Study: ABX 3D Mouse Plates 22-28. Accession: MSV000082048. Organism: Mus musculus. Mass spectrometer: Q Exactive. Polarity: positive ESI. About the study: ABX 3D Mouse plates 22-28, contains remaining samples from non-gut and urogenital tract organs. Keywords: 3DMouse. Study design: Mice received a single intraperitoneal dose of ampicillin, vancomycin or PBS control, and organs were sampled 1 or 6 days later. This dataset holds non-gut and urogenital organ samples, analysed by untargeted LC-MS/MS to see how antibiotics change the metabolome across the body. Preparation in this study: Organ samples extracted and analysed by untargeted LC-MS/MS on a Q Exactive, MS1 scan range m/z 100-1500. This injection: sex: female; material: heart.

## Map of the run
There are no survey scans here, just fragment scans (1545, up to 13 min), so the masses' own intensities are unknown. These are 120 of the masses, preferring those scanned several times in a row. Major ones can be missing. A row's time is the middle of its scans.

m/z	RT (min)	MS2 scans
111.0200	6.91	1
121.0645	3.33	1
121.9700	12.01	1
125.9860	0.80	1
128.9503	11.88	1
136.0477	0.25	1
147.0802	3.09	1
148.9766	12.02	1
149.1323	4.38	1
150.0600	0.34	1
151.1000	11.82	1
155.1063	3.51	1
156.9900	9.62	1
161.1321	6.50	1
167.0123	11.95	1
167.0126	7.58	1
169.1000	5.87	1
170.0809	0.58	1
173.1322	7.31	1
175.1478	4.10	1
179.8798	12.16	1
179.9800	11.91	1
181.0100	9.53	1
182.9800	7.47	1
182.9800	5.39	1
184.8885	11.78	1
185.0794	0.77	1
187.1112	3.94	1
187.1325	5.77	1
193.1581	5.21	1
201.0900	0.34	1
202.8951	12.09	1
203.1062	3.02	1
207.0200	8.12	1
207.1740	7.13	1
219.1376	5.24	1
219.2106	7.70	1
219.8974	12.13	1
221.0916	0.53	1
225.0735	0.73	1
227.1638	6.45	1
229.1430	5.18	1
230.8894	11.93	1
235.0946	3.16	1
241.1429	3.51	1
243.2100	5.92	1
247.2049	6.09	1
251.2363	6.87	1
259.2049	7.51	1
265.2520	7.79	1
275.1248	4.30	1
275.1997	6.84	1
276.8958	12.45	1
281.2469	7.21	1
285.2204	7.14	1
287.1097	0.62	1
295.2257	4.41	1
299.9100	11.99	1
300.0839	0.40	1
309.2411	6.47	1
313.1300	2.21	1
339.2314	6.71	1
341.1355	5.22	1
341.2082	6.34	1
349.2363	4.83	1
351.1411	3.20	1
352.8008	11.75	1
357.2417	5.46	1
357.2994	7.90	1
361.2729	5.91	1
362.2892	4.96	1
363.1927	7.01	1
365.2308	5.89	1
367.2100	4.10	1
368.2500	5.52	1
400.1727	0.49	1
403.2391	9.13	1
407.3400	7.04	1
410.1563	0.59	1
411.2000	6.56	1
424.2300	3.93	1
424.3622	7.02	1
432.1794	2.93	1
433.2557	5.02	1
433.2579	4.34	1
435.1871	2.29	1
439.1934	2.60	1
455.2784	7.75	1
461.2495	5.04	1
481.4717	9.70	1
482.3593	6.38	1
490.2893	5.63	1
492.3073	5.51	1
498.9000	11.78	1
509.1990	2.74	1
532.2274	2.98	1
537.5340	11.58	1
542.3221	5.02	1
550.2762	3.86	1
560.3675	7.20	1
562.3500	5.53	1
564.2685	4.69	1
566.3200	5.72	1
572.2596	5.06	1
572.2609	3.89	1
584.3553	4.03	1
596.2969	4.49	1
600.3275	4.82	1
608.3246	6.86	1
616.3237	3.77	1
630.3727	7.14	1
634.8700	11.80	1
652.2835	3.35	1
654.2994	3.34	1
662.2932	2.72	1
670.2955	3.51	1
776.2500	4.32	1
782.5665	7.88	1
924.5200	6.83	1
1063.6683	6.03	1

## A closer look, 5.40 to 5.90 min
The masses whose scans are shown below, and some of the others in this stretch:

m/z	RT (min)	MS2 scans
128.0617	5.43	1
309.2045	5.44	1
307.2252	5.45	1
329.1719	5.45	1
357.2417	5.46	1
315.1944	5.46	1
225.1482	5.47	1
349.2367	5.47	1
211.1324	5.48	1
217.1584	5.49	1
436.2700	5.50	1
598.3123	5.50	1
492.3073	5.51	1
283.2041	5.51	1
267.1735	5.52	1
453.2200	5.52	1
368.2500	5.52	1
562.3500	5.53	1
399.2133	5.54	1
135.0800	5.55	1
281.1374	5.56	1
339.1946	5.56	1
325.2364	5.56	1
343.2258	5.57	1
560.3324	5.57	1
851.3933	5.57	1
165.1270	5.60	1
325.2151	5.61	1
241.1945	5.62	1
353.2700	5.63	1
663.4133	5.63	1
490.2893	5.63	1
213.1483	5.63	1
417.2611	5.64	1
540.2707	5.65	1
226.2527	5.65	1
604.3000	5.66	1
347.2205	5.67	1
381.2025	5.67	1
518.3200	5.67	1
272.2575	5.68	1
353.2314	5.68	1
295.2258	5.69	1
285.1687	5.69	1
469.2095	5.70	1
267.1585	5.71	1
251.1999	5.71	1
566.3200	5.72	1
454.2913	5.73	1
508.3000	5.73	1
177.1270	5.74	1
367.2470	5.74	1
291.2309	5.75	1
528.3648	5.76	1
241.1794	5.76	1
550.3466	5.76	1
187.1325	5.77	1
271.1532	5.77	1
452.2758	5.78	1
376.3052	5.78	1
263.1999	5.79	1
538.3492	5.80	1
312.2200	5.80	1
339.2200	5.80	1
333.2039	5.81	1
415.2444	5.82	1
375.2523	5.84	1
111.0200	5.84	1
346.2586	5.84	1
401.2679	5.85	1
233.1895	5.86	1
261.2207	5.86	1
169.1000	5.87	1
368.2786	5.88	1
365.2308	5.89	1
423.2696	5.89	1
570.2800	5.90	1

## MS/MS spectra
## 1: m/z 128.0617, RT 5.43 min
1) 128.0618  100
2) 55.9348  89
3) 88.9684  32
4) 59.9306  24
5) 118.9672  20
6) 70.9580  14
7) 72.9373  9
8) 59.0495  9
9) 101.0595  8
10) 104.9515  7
No annotation.

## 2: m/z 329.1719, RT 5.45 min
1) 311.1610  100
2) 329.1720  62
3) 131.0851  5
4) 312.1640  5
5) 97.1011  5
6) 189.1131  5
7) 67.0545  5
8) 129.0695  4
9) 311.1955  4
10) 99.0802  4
Tentative composition C18H26NaO4+. Another ion of the same compound would help confirm this.
Peak formulas, by exact mass: 329.1720 C18H26NaO4+ (precursor); 311.1610 C18H24NaO3+ (H2O lost); 131.0851 C10H11+ (C8H15NaO4 lost); 129.0695 C10H9+; 99.0802 C6H11O+; 97.1011 C7H13+; 67.0545 C5H7+

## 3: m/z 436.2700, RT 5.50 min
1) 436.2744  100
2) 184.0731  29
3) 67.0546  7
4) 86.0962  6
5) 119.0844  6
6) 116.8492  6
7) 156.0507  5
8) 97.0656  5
By mass alone: 86.0962 C5H12N+, 67.0546 C5H7+.

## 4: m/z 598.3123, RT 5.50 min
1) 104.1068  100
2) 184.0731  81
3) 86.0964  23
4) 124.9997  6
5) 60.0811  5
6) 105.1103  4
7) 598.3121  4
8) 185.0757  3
Formula candidates: C30H49NO9P+ 0.72. If right, neutral C30H48NO9P, [M+H]+. Assuming C30H49NO9P+: assigned product ions: 184.0731 C5H15NO4P+, 124.9997 C2H6O4P+, 104.1068 C5H14NO+, 86.0964 C5H12N+, 60.0811 C3H10N+.

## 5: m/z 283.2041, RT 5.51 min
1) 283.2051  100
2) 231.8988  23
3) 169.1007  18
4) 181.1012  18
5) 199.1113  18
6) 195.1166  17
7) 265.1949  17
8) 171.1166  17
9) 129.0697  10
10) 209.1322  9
Ion formula C20H27O+; adduct and structure open.
Peak formulas, by exact mass: 283.2051 C20H27O+ (precursor); 265.1949 C20H25+ (H2O lost); 209.1322 C16H17+ (C4H10O lost); 199.1113 C14H15O+ (C6H12 lost); 195.1166 C15H15+ (C5H12O lost); 181.1012 C14H13+ (C6H14O lost); 171.1166 C13H15+ (C7H12O lost); 169.1007 C13H13+ (C7H14O lost); 129.0697 C10H9+ (C10H18O lost)

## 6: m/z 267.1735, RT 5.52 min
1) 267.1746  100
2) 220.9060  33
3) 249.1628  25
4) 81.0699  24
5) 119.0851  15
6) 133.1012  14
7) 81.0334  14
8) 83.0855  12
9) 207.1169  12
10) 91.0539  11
Tentative composition C19H23O+.
Peak formulas, by exact mass: 267.1746 C19H23O+ (precursor); 249.1628 C19H21+ (H2O lost); 207.1169 C16H15+ (C3H8O lost); 133.1012 C10H13+ (C9H10O lost); 119.0851 C9H11+ (C10H12O lost); 91.0539 C7H7+ (C12H16O lost); 83.0855 C6H11+ (C13H12O lost); 81.0699 C6H9+ (C13H14O lost); 81.0334 C5H5O+ (C14H18 lost)

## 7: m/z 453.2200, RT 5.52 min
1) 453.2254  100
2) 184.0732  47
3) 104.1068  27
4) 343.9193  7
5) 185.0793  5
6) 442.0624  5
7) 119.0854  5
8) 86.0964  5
By mass alone: 119.0854 C9H11+, 104.1068 C5H14NO+, 86.0964 C5H12N+. Possible markers: 104.1068 (choline).

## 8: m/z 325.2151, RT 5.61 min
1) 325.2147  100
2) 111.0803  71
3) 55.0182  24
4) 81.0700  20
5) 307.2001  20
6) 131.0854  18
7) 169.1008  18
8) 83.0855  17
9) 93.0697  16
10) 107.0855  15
Ion formula C22H29O2+; adduct and structure open.
Peak formulas, by exact mass: 325.2147 C22H29O2+ (precursor); 169.1008 C13H13+ (C9H16O2 lost); 131.0854 C10H11+ (C12H18O2 lost); 111.0803 C7H11O+; 107.0855 C8H11+; 93.0697 C7H9+; 83.0855 C6H11+; 81.0700 C6H9+; 55.0182 C3H3O+

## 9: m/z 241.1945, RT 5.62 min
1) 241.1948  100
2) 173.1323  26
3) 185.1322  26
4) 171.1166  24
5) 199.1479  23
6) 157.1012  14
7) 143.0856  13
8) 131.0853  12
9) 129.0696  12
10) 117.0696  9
Ion formula C18H25+; adduct and structure open.
Peak formulas, by exact mass: 241.1948 C18H25+ (precursor); 199.1479 C15H19+ (C3H6 lost); 185.1322 C14H17+ (C4H8 lost); 173.1323 C13H17+ (C5H8 lost); 171.1166 C13H15+ (C5H10 lost); 157.1012 C12H13+ (C6H12 lost); 143.0856 C11H11+ (C7H14 lost); 131.0853 C10H11+ (C8H14 lost); 129.0696 C10H9+ (C8H16 lost); 117.0696 C9H9+ (C9H16 lost)

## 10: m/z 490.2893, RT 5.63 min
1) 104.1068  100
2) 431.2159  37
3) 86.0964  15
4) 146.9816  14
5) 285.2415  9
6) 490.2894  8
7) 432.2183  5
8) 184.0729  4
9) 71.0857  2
C22H46NO7P, seen as [M+Na]+: LPC 14:0. The spectrum gives chain length, not branching or attachment site.
Peak formulas, by exact mass: 490.2894 C22H46NNaO7P+ (precursor); 431.2159 C19H37NaO7P+ (C3H9N lost); 285.2415 C17H33O3+; 146.9816 C2H5NaO4P+; 104.1068 C5H14NO+; 86.0964 C5H12N+; 71.0857 C5H11+

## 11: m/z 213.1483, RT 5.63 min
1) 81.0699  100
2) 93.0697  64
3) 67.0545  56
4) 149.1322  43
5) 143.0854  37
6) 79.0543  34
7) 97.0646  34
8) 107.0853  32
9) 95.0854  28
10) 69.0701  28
Ion formula C12H21O3+; adduct and structure open.
Peak formulas, by exact mass: 149.1322 C11H17+ (CH2O2 + H2O lost); 143.0854 C11H11+; 107.0853 C8H11+ (C4H10O3 lost); 97.0646 C6H9O+ (C6H12O2 lost); 95.0854 C7H11+ (C5H10O3 lost); 93.0697 C7H9+ (C5H12O3 lost); 81.0699 C6H9+ (C6H12O3 lost); 79.0543 C6H7+ (C6H14O3 lost); 69.0701 C5H9+ (C7H12O3 lost); 67.0545 C5H7+ (C7H14O3 lost)

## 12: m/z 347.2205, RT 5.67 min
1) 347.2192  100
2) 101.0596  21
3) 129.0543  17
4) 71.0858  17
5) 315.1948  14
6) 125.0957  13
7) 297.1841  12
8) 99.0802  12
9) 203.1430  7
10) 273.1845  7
Ion formula C21H31O4+; adduct and structure open.
Peak formulas, by exact mass: 347.2192 C21H31O4+ (precursor); 315.1948 C20H27O3+ (CH4O lost); 297.1841 C20H25O2+; 273.1845 C18H25O2+ (C3H6O2 lost); 203.1430 C14H19O+ (C7H12O3 lost); 129.0543 C6H9O3+; 125.0957 C8H13O+; 101.0596 C5H9O2+; 99.0802 C6H11O+; 71.0858 C5H11+

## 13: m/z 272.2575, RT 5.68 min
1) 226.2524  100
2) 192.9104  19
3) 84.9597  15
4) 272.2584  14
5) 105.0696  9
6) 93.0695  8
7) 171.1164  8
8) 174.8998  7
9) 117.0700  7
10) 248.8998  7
Ion formula C16H34NO2+; adduct and structure open. Class: Carboxylic acids and derivatives.
Peak formulas, by exact mass: 272.2584 C16H34NO2+ (precursor); 226.2524 C15H32N+ (CH2O2 lost); 105.0696 C8H9+; 93.0695 C7H9+

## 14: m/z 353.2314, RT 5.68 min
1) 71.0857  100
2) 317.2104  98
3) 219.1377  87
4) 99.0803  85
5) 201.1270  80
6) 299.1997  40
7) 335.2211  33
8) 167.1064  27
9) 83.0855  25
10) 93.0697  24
C20H32O5, [M+H]+: 15-keto Prostaglandin E1 or an isomer (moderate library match). CCCCCC(=O)C=CC1C(O)CC(=O)C1CCCCCCC(=O)O.
Peak formulas, by exact mass: 335.2211 C20H31O4+ (H2O lost); 317.2104 C20H29O3+ (2 H2O lost); 299.1997 C20H27O2+ (3 H2O lost); 219.1377 C14H19O2+ (C6H14O3 lost); 99.0803 C6H11O+; 71.0857 C5H11+

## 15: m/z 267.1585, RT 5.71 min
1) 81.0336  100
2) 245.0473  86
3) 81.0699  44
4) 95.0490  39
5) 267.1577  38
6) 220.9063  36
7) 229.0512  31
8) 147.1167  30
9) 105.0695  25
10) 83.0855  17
Ion formula C15H23O4+; adduct and structure open.
Peak formulas, by exact mass: 267.1577 C15H23O4+ (precursor); 147.1167 C11H15+ (C4H8O4 lost); 105.0695 C8H9+ (C7H14O4 lost); 95.0490 C6H7O+ (C9H16O3 lost); 83.0855 C6H11+ (C9H12O4 lost); 81.0699 C6H9+ (C9H14O4 lost); 81.0336 C5H5O+ (C10H18O3 lost)
Candidates for C15H24O5 [M+H-H2O]+, with the chance of each: 13% O=C(CCCCCCCc1ccco1)OCC(O)CO (in silico); 6% CCC=CCC1C(=O)CCC1CC(=O)OCC(O)CO; 81% something else

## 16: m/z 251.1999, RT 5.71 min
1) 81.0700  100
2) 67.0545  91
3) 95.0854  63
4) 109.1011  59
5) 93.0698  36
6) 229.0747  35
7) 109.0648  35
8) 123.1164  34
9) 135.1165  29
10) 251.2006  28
Ion formula C16H27O2+; adduct and structure open.
Peak formulas, by exact mass: 251.2006 C16H27O2+ (precursor); 135.1165 C10H15+ (C6H12O2 lost); 123.1164 C9H15+ (C7H12O2 lost); 109.1011 C8H13+ (C8H14O2 lost); 109.0648 C7H9O+ (C9H18O lost); 95.0854 C7H11+ (C9H16O2 lost); 93.0698 C7H9+ (C9H18O2 lost); 81.0700 C6H9+ (C10H18O2 lost); 67.0545 C5H7+ (C11H20O2 lost)

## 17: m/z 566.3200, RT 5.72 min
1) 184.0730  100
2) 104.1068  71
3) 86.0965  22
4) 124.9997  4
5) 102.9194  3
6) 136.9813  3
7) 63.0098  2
Ion formula C28H50NNaO7P+; adduct and structure open.
Peak formulas, by exact mass: 104.1068 C5H14NO+; 86.0965 C5H12N+

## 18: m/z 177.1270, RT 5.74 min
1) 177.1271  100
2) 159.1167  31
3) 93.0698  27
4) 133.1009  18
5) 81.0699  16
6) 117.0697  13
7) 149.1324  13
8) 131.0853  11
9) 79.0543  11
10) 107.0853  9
Ion formula C12H17O+; adduct and structure open. May be an in-source fragment.
Peak formulas, by exact mass: 177.1271 C12H17O+ (precursor); 159.1167 C12H15+ (H2O lost); 149.1324 C11H17+ (CO lost); 133.1009 C10H13+ (C2H4O lost); 131.0853 C10H11+ (C2H6O lost); 117.0697 C9H9+ (C3H8O lost); 107.0853 C8H11+ (C4H6O lost); 93.0698 C7H9+ (C5H8O lost); 81.0699 C6H9+ (C6H8O lost); 79.0543 C6H7+ (C6H10O lost)

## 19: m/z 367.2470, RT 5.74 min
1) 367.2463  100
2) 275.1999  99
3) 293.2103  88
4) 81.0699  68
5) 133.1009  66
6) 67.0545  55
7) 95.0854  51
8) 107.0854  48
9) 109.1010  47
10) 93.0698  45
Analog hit: FA 18:2;O3 | [M+H-H2O]+ | delta +56.0262 | +C3H4O. That gives C21H35O5+. The scaffold is a hypothesis.
Peak formulas, by exact mass: 367.2463 C21H35O5+ (precursor); 293.2103 C18H29O3+ (C3H6O2 lost); 275.1999 C18H27O2+ (C3H8O3 lost); 133.1009 C10H13+; 109.1010 C8H13+; 107.0854 C8H11+; 95.0854 C7H11+; 93.0698 C7H9+; 81.0699 C6H9+; 67.0545 C5H7+

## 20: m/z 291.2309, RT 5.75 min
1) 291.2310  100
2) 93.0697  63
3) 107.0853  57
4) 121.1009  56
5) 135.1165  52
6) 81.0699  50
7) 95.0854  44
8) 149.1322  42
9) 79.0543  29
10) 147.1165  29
Ion formula C19H31O2+; adduct and structure open. Class: Fatty Acyls.
Peak formulas, by exact mass: 291.2310 C19H31O2+ (precursor); 149.1322 C11H17+ (C8H14O2 lost); 147.1165 C11H15+ (C8H16O2 lost); 135.1165 C10H15+ (C9H16O2 lost); 121.1009 C9H13+ (C10H18O2 lost); 107.0853 C8H11+ (C11H20O2 lost); 95.0854 C7H11+ (C12H20O2 lost); 93.0697 C7H9+ (C12H22O2 lost); 81.0699 C6H9+; 79.0543 C6H7+

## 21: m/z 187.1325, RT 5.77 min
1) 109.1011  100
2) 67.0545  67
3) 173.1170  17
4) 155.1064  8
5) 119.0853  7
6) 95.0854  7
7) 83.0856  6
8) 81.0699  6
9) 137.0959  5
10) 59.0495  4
C10H19O3+; most likely C10H18O3 as [M+H]+. No structure assigned.
Peak formulas, by exact mass: 173.1170 C9H17O3+ (CH2 lost); 155.1064 C9H15O2+ (CH4O lost); 137.0959 C9H13O+; 119.0853 C9H11+; 109.1011 C8H13+ (C2H6O3 lost); 95.0854 C7H11+ (C3H8O3 lost); 83.0856 C6H11+ (C4H8O3 lost); 81.0699 C6H9+ (C4H10O3 lost); 67.0545 C5H7+ (C5H12O3 lost); 59.0495 C3H7O+ (C7H12O2 lost)
Candidates for C10H18O3 [M+H]+, with the chance of each: 18% Methyl 9-oxononanoate, COC(=O)CCCCCCCC=O; 82% something else

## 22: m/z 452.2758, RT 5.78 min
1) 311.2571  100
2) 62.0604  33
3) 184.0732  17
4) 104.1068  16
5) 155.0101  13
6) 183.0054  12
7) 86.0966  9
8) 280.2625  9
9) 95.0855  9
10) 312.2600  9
Ion formula C21H43NO7P+; adduct and structure open.
Peak formulas, by exact mass: 311.2571 C19H35O3+ (C2H8NO4P lost); 280.2625 C18H34NO+ (C3H9O6P lost); 184.0732 C5H15NO4P+; 183.0054 C4H8O6P+; 155.0101 C3H8O5P+; 104.1068 C5H14NO+; 95.0855 C7H11+; 86.0966 C5H12N+; 62.0604 C2H8NO+

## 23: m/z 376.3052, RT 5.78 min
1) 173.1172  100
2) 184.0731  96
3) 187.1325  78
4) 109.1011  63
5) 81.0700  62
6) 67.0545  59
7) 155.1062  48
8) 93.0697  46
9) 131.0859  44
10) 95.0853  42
By mass alone: 173.1172 C9H17O3+, 155.1062 C9H15O2+, 131.0859 C10H11+, 109.1011 C8H13+, 95.0853 C7H11+, 93.0697 C7H9+, 81.0700 C6H9+, 67.0545 C5H7+.

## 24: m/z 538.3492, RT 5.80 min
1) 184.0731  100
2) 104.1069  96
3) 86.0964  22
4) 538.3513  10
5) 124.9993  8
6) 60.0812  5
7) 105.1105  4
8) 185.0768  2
[M+H]+ of LPC 18:1;O, C26H52NO8P.
Peak formulas, by exact mass: 538.3513 C26H53NO8P+ (precursor); 184.0731 C5H15NO4P+; 124.9993 C2H6O4P+; 104.1069 C5H14NO+; 86.0964 C5H12N+; 60.0812 C3H10N+

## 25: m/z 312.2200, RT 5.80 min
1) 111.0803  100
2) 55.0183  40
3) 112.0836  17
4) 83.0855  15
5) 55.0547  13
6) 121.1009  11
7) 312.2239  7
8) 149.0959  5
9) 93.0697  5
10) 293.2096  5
By mass alone: 121.1009 C9H13+, 111.0803 C7H11O+, 83.0855 C6H11+, 55.0547 C4H7+, 55.0183 C3H3O+.

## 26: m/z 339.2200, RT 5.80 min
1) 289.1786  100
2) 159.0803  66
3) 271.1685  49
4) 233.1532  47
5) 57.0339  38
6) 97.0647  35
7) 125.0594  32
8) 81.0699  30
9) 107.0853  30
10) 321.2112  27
By mass alone: 125.0594 C7H9O2+, 107.0853 C8H11+, 97.0647 C6H9O+, 81.0699 C6H9+, 57.0339 C3H5O+.

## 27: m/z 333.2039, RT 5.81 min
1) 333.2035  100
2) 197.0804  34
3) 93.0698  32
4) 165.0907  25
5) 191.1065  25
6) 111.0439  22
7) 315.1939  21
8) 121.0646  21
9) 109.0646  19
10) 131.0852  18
Tentative composition C18H30NaO4+. Another ion of the same compound would help confirm this.
Peak formulas, by exact mass: 333.2035 C18H30NaO4+ (precursor); 197.0804 C10H13O4+ (C8H17Na lost); 191.1065 C12H15O2+; 165.0907 C10H13O2+ (C8H17NaO2 lost); 131.0852 C10H11+; 121.0646 C8H9O+; 111.0439 C6H7O2+; 109.0646 C7H9O+; 93.0698 C7H9+

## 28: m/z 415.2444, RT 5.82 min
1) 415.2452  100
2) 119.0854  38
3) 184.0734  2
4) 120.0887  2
Ion formula C23H36NaO5+; adduct and structure open. Another ion of the same compound would help confirm this.
Peak formulas, by exact mass: 415.2452 C23H36NaO5+ (precursor); 119.0854 C9H11+

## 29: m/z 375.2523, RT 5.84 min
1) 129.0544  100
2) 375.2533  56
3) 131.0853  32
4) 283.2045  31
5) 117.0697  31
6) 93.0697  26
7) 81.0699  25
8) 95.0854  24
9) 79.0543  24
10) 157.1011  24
Ion formula C23H35O4+; adduct and structure open.
Peak formulas, by exact mass: 375.2533 C23H35O4+ (precursor); 283.2045 C20H27O+ (C3H8O3 lost); 157.1011 C12H13+; 131.0853 C10H11+; 129.0544 C6H9O3+; 117.0697 C9H9+; 95.0854 C7H11+; 93.0697 C7H9+; 81.0699 C6H9+; 79.0543 C6H7+

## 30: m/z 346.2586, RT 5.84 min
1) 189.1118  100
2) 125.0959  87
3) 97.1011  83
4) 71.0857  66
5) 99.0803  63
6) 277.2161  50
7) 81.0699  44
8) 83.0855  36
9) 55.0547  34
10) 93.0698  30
Ion formula C18H36NO5+; adduct and structure open.
Peak formulas, by exact mass: 189.1118 C9H17O4+ (C9H19NO lost); 125.0959 C8H13O+; 99.0803 C6H11O+; 97.1011 C7H13+; 93.0698 C7H9+; 83.0855 C6H11+; 81.0699 C6H9+; 71.0857 C5H11+; 55.0547 C4H7+

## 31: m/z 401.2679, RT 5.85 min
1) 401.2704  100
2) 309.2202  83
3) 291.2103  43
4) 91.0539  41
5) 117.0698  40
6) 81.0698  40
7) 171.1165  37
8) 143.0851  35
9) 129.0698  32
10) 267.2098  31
Ion formula C25H37O4+; adduct and structure open.
Peak formulas, by exact mass: 401.2704 C25H37O4+ (precursor); 309.2202 C22H29O+ (C3H8O3 lost); 291.2103 C22H27+; 267.2098 C20H27+ (C5H10O4 lost); 171.1165 C13H15+; 143.0851 C11H11+; 129.0698 C10H9+; 117.0698 C9H9+; 91.0539 C7H7+; 81.0698 C6H9+

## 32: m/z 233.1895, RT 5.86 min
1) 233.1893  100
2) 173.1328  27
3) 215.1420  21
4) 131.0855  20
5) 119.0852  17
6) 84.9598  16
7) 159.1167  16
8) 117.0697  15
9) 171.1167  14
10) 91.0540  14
Ion formula C16H25O+; adduct and structure open.
Peak formulas, by exact mass: 233.1893 C16H25O+ (precursor); 173.1328 C13H17+ (C3H8O lost); 171.1167 C13H15+; 159.1167 C12H15+ (C4H10O lost); 131.0855 C10H11+ (C6H14O lost); 119.0852 C9H11+ (C7H14O lost); 117.0697 C9H9+ (C7H16O lost); 91.0540 C7H7+ (C9H18O lost)

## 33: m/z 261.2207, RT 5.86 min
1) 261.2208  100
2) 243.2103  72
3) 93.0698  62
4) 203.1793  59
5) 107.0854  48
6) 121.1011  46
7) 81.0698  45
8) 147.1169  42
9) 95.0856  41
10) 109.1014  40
A weak lead: FA 18:3, C18H30O2, [M+H-H2O]+.
Peak formulas, by exact mass: 261.2208 C18H29O+ (precursor); 243.2103 C18H27+ (H2O lost); 203.1793 C15H23+ (C3H6O lost); 147.1169 C11H15+ (C7H14O lost); 121.1011 C9H13+ (C9H16O lost); 109.1014 C8H13+ (C10H16O lost); 107.0854 C8H11+ (C10H18O lost); 95.0856 C7H11+ (C11H18O lost); 93.0698 C7H9+ (C11H20O lost); 81.0698 C6H9+ (C12H20O lost)

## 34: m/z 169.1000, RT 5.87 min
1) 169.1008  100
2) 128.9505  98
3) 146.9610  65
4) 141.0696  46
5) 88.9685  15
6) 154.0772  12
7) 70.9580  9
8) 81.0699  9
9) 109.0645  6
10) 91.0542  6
Tentative composition C13H13+. May be an in-source fragment. Much of the strong signal is not assigned to this ion.

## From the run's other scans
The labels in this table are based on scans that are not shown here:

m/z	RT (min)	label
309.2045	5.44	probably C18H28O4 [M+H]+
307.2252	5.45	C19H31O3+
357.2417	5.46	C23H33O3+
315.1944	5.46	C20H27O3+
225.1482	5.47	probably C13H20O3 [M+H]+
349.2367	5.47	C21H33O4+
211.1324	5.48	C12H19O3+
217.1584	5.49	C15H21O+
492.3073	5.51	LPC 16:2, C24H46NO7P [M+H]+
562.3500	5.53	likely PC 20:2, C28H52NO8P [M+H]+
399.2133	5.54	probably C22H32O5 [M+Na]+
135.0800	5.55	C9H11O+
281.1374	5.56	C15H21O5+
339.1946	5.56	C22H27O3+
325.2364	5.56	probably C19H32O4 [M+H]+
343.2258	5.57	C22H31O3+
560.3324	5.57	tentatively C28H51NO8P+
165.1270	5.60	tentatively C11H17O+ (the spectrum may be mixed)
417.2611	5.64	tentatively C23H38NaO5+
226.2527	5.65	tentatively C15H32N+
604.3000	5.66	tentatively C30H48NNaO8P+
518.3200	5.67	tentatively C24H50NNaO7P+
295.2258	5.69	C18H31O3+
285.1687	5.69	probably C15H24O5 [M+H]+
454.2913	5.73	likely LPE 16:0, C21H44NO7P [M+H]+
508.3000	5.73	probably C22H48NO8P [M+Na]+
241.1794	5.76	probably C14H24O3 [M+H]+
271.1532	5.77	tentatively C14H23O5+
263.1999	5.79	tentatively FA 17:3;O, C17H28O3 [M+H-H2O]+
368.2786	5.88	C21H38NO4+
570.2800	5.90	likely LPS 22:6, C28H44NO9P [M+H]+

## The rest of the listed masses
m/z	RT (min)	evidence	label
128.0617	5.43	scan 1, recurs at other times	no label (perhaps background, or a peak's tail)
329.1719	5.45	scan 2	tentatively C18H26NaO4+
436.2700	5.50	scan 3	no label
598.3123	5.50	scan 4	no label
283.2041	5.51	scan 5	C20H27O+
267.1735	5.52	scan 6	tentatively C19H23O+
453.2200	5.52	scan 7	no label
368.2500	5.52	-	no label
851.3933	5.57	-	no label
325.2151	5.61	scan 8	C22H29O2+
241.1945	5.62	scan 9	C18H25+
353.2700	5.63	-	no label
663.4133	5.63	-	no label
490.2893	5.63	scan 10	putatively LPC 14:0, C22H46NO7P [M+Na]+
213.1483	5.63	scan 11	C12H21O3+
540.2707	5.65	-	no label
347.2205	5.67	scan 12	C21H31O4+
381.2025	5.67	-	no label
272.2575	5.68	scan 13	C16H34NO2+
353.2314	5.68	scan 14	tentatively 15-keto Prostaglandin E1 or an isomer, C20H32O5 [M+H]+
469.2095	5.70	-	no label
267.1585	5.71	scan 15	C15H23O4+
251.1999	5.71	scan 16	C16H27O2+
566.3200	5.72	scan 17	C28H50NNaO7P+
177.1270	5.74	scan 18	C12H17O+
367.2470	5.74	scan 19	C21H35O5+
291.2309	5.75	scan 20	C19H31O2+
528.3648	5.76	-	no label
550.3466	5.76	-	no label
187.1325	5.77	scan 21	probably C10H18O3 [M+H]+
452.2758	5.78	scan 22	C21H43NO7P+
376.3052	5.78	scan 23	no label
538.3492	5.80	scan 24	LPC 18:1;O, C26H52NO8P [M+H]+
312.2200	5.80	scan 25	no label
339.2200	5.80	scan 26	no label
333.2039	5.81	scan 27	tentatively C18H30NaO4+
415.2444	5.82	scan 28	probably C23H36NaO5+
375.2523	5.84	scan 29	C23H35O4+
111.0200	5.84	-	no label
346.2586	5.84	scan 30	C18H36NO5+
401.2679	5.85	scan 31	C25H37O4+
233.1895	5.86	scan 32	C16H25O+
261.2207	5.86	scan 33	tentatively FA 18:3, C18H30O2 [M+H-H2O]+
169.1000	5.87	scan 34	tentatively C13H13+ (the spectrum may be mixed)
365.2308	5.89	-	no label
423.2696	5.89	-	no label